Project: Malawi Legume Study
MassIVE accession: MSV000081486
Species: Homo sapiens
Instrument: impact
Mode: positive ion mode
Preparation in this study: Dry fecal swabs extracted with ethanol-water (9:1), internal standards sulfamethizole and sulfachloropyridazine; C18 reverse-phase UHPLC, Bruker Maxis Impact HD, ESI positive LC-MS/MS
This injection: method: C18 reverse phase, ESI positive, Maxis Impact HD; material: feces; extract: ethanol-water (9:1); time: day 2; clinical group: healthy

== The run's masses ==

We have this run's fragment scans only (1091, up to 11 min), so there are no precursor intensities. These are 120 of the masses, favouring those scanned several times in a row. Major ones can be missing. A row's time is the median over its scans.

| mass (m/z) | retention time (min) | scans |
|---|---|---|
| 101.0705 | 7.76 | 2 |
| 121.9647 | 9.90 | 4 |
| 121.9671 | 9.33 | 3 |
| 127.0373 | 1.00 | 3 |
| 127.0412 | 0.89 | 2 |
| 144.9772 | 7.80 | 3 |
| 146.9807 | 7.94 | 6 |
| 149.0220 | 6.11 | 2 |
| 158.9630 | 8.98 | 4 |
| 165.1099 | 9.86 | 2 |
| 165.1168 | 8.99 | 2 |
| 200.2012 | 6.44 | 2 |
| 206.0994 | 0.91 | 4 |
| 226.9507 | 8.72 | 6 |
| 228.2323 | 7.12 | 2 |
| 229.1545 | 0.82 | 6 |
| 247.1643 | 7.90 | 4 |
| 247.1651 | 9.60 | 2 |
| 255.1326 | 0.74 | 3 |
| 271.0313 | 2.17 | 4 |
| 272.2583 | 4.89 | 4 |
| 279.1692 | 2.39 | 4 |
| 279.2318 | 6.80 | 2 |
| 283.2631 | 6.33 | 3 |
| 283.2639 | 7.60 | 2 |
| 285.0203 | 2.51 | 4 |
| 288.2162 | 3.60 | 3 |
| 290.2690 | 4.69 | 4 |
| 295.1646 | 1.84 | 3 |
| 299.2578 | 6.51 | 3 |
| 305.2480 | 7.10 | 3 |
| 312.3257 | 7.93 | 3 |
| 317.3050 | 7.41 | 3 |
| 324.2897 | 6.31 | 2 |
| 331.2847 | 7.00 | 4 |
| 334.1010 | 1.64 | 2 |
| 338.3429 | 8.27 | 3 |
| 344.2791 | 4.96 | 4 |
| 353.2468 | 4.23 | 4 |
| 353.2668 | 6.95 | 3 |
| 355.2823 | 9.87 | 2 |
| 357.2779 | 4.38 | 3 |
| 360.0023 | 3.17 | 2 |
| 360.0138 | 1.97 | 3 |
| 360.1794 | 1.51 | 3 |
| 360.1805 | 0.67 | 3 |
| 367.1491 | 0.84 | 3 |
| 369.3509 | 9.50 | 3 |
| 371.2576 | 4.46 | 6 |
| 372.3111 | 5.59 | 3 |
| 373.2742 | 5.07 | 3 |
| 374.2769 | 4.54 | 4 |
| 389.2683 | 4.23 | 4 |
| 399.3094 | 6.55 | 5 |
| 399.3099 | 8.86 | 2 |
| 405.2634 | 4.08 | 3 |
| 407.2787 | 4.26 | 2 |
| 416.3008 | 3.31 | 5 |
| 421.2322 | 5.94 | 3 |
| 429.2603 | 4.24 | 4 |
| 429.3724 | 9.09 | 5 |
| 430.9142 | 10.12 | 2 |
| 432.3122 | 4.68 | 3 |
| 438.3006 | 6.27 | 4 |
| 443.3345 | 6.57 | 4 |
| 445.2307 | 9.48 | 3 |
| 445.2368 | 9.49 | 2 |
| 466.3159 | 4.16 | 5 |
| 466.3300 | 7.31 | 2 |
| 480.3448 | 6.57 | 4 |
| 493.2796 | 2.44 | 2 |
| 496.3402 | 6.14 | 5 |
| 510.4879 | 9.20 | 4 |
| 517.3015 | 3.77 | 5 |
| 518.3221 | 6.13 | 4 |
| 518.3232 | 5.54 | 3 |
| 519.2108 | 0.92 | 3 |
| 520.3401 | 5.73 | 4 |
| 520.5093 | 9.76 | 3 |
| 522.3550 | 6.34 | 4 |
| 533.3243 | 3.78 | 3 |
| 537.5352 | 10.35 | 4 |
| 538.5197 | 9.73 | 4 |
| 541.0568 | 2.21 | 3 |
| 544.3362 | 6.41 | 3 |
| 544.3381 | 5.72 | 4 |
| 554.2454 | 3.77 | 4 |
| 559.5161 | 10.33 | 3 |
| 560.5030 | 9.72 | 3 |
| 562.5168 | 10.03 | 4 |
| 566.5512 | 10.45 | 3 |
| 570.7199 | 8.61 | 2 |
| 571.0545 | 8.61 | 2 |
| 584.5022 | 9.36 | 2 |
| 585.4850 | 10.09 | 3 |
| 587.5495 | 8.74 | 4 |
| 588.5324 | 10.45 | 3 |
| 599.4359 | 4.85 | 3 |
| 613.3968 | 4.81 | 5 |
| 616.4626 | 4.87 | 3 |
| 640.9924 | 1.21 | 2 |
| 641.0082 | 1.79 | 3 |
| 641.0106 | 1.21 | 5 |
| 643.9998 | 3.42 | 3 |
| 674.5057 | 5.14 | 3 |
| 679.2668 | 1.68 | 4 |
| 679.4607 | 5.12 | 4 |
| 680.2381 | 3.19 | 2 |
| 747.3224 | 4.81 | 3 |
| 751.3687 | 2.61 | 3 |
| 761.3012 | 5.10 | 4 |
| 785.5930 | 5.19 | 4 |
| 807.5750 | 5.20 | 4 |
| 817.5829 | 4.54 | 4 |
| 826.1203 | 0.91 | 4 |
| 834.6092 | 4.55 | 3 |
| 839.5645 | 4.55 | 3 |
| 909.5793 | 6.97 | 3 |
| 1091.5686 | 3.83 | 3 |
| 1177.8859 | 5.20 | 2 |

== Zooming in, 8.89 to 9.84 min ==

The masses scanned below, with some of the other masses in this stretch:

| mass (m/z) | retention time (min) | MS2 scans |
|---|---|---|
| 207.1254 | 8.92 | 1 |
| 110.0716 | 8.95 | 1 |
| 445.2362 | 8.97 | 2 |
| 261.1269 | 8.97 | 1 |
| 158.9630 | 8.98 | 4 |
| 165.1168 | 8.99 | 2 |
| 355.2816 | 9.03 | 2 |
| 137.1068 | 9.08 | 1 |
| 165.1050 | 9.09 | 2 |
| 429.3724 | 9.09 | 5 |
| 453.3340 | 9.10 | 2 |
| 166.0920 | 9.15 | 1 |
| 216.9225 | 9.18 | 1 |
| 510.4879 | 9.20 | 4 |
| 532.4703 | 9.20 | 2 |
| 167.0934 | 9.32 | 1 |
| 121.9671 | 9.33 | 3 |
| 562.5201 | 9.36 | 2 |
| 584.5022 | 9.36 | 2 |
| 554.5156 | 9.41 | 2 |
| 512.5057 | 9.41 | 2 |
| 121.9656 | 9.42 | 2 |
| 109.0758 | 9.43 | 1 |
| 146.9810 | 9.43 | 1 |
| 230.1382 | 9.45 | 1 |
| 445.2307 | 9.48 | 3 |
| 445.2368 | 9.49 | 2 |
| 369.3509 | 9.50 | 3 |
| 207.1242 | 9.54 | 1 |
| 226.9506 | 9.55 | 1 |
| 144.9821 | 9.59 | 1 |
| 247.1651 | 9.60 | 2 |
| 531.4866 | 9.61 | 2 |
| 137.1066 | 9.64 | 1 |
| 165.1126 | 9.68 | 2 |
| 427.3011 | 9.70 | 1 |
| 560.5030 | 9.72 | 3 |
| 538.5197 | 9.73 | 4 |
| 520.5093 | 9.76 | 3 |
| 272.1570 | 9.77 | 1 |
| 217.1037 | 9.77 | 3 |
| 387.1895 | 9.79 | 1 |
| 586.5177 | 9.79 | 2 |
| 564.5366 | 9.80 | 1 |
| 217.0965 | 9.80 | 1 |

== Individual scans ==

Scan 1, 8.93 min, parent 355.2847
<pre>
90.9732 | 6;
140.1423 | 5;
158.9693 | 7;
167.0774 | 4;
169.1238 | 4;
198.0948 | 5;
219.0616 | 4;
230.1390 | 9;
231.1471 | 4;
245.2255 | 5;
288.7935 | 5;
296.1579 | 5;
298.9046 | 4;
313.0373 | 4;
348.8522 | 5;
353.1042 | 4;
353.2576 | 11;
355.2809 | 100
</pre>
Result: By mass alone: 169.1238 C10H17O2+, 140.1423 C9H18N+. Formula: undetermined. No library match.

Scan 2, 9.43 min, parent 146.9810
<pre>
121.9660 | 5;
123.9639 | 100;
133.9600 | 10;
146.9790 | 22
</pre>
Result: Likely inorganic or metal-containing ion. Confidence 0.80.

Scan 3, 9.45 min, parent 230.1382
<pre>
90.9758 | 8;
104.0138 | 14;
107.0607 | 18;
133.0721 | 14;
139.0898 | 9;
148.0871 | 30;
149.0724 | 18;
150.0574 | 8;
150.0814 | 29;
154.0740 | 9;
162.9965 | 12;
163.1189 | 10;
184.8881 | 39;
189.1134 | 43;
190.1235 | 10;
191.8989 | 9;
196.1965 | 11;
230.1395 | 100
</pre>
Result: Best ion formula, uncertain: C12H16N5+. This spectrum alone may not be enough to confirm it.

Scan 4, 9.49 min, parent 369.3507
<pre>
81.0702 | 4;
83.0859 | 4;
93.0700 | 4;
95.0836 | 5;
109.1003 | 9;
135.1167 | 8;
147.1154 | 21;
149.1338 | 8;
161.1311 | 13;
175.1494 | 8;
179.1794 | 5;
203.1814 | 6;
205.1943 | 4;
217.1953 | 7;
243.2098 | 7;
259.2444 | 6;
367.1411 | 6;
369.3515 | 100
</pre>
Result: Ion formula C27H45+; adduct and structure open.

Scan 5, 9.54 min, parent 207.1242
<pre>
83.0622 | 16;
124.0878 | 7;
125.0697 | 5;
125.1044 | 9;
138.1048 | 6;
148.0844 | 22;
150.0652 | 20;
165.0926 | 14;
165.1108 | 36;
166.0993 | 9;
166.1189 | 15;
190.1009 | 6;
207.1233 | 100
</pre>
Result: Best ion formula, uncertain: C10H15N4O+. This scan alone may not settle the call.

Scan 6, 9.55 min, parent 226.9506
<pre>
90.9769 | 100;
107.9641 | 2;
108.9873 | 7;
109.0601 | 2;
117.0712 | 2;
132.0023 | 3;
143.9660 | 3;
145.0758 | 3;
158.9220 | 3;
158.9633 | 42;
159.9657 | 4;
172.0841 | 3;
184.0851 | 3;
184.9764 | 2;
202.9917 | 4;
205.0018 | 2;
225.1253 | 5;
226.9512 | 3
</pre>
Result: Likely salt cluster ion. This scan alone may not settle the call. Confidence 0.95.

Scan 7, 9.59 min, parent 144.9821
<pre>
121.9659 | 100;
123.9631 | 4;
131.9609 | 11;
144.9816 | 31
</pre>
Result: Likely inorganic or metal-containing ion. Confidence 0.80.

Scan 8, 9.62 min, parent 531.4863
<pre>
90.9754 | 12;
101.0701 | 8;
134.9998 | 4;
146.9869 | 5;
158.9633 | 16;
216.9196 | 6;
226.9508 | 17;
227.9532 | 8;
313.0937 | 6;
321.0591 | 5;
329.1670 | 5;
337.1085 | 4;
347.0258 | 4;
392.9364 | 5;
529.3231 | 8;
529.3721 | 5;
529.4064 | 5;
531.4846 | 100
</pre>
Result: Ion formula C32H64N2NaO2+; adduct and structure open. Another ion of the same compound would help confirm this.

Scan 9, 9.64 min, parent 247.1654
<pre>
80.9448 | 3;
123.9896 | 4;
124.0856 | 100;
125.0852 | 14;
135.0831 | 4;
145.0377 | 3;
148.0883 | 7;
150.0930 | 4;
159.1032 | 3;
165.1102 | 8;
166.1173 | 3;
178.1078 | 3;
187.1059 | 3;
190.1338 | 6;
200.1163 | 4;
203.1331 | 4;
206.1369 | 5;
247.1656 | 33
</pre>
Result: Best ion formula, uncertain: C12H19N6+. This scan alone may not settle the call.

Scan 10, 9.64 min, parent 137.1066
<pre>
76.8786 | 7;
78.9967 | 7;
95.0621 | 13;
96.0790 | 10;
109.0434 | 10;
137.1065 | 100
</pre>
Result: Best ion formula, uncertain: C8H13N2+.

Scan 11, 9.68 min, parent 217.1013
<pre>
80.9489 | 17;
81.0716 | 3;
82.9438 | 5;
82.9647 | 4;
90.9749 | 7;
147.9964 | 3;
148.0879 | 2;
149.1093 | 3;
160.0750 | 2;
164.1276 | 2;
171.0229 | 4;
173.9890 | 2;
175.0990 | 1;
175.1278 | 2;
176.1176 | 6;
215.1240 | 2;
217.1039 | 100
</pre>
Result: Likely inorganic or metal-containing ion. This scan alone may not settle the call. Confidence 0.70.

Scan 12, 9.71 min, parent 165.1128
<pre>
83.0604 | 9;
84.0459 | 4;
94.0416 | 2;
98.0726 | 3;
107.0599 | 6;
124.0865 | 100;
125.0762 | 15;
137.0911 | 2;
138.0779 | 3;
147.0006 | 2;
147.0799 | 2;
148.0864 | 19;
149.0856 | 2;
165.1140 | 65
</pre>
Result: Best ion formula, uncertain: C8H13N4+. This scan alone may not settle the call. Confidence 0.52.
Peak assignments:
- m/z 83.0604 C4H7N2+ loss of C4H6N2
- m/z 107.0599 C6H7N2+ loss of C2H6N2
- m/z 124.0865 C6H10N3+ loss of C2H3N
- m/z 148.0864 C8H10N3+ loss of NH3
- m/z 165.1140 C8H13N4+ precursor

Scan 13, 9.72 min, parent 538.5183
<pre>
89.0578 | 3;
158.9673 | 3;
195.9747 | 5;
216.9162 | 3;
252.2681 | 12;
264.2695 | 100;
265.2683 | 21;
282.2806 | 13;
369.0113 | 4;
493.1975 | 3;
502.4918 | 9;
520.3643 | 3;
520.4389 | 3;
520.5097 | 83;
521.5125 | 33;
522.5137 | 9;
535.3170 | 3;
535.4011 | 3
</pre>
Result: Fragments are those of a ceramide. Mass fits Cer 18:1;O2/16:0, C34H67NO3, as [M+H]+.
Peak assignments:
- m/z 252.2681 C17H34N+
- m/z 264.2695 C18H34N+
- m/z 282.2806 C18H36NO+
- m/z 520.5097 C34H66NO2+ loss of H2O

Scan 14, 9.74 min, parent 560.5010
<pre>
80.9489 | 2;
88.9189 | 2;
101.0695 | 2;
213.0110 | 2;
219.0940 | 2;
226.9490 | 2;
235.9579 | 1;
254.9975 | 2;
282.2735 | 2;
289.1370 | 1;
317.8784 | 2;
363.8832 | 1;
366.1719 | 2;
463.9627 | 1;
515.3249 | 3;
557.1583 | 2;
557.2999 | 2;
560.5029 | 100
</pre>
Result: Elutes with scan 13, and the two masses fit one molecule, C34H67NO3, as [M+H]+ there and [M+Na]+ here. Going by this scan only: Best ion formula, uncertain: C36H66NO3+. This scan alone may not settle the call.

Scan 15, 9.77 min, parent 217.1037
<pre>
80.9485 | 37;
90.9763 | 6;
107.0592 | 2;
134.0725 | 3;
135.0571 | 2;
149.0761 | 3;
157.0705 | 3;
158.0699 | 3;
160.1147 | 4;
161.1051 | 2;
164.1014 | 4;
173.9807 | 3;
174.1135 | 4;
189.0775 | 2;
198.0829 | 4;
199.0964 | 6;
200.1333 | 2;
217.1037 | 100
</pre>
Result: Likely inorganic or metal-containing ion. This scan alone may not settle the call. Confidence 0.63.

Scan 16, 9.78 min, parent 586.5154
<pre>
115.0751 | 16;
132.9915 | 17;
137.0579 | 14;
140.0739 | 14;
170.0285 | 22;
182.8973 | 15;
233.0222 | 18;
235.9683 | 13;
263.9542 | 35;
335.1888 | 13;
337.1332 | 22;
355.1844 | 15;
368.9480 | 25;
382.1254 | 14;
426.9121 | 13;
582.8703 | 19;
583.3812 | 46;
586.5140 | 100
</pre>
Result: Ion formula C36H69NNaO3+; adduct and structure open. Another ion of the same compound would help confirm this. Some main peaks are unassigned, so the spectrum may be mixed.

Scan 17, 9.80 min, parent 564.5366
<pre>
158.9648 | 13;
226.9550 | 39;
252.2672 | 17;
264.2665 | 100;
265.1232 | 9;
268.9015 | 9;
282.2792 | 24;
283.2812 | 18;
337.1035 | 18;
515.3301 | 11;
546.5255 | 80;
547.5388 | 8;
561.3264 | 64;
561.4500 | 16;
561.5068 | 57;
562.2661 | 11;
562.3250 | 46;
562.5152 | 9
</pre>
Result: Level 3: Cer 18:1;O2/18:1 | C36H69NO3 | [M+H]+.
Peak assignments:
- m/z 252.2672 C17H34N+
- m/z 282.2792 C18H36NO+
- m/z 546.5255 C36H68NO2+ loss of H2O

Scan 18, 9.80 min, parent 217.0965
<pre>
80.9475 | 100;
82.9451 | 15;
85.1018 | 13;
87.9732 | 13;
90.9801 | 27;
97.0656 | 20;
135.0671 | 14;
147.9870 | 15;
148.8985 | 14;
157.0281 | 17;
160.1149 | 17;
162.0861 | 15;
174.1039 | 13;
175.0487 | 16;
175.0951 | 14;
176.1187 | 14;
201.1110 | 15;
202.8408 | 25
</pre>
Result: Precursor loses C3H6 to 175.0487. By mass alone: 97.0656 C6H9O+, 85.1018 C6H13+. Formula: undetermined. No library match.

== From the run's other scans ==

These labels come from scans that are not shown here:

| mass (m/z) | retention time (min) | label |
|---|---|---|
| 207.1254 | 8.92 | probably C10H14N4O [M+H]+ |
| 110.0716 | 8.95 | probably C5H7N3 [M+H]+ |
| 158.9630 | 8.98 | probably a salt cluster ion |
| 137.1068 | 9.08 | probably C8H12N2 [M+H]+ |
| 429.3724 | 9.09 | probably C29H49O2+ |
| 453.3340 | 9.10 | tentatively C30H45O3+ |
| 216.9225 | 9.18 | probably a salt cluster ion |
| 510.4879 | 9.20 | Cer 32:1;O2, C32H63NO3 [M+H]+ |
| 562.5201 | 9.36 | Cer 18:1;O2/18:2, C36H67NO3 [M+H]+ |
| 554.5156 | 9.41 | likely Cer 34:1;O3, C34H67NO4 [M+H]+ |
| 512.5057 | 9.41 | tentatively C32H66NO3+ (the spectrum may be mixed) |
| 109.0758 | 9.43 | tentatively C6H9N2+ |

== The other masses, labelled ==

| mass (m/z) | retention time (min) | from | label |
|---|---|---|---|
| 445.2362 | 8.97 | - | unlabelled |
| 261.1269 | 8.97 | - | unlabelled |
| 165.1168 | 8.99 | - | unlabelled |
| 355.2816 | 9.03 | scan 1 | unlabelled |
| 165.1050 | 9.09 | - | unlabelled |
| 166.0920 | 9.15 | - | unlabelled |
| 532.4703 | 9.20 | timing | probably [M+Na]+ of the molecule that gives 510.4879 (Cer 32:1;O2) |
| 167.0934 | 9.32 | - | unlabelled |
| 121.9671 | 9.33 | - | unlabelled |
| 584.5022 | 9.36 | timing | probably [M+Na]+ of the molecule that gives 562.5201 (Cer 18:1;O2/18:2) |
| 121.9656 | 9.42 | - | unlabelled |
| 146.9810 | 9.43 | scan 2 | probably an inorganic or metal-containing ion |
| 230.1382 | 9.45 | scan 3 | tentatively C12H16N5+ |
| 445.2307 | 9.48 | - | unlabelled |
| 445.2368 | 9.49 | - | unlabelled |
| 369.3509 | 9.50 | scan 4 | probably C27H45+ |
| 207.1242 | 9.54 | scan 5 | tentatively C10H15N4O+ |
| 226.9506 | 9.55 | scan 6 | probably a salt cluster ion |
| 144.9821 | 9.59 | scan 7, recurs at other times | probably an inorganic or metal-containing ion (perhaps background, or a peak's tail) |
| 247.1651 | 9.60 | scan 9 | tentatively C12H19N6+ |
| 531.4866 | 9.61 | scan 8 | probably C32H64N2NaO2+ |
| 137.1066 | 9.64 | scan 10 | tentatively C8H13N2+ |
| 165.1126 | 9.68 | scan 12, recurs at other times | tentatively C8H13N4+ (perhaps background, or a peak's tail) |
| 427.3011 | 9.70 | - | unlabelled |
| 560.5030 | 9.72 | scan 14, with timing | tentatively C36H66NO3+, though it may just be [M+Na]+ of the molecule that gives 538.5197 (Cer 18:1;O2/16:0) |
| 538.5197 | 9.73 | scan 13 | Cer 18:1;O2/16:0, C34H67NO3 [M+H]+ |
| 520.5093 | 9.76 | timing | probably [M+H-H2O]+ of the molecule that gives 538.5197 (Cer 18:1;O2/16:0) |
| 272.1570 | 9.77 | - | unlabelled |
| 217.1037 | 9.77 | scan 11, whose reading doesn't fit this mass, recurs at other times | unlabelled (perhaps background, or a peak's tail) |
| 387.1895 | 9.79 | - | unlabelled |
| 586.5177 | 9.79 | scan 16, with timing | probably [M+Na]+ of the molecule that gives 564.5366 (Cer 18:1;O2/18:1) |
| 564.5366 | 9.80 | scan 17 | Cer 18:1;O2/18:1, C36H69NO3 [M+H]+ |
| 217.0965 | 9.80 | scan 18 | unlabelled |

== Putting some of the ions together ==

- At 9.20 min, 2 masses probably come from one molecule, Cer 32:1;O2 (C32H63NO3): 510.4879 [M+H]+ and 532.4703 [M+Na]+.
- At 9.36 min, 2 masses probably come from one molecule, Cer 18:1;O2/18:2 (C36H67NO3): 562.5201 [M+H]+ and 584.5022 [M+Na]+.
- At 9.73 min, 2 masses probably come from one molecule, Cer 18:1;O2/16:0 (C34H67NO3): 538.5197 [M+H]+ and 520.5093 [M+H-H2O]+.
- At 9.80 min, 2 masses probably come from one molecule, Cer 18:1;O2/18:1 (C36H69NO3): 564.5366 [M+H]+ and 586.5177 [M+Na]+.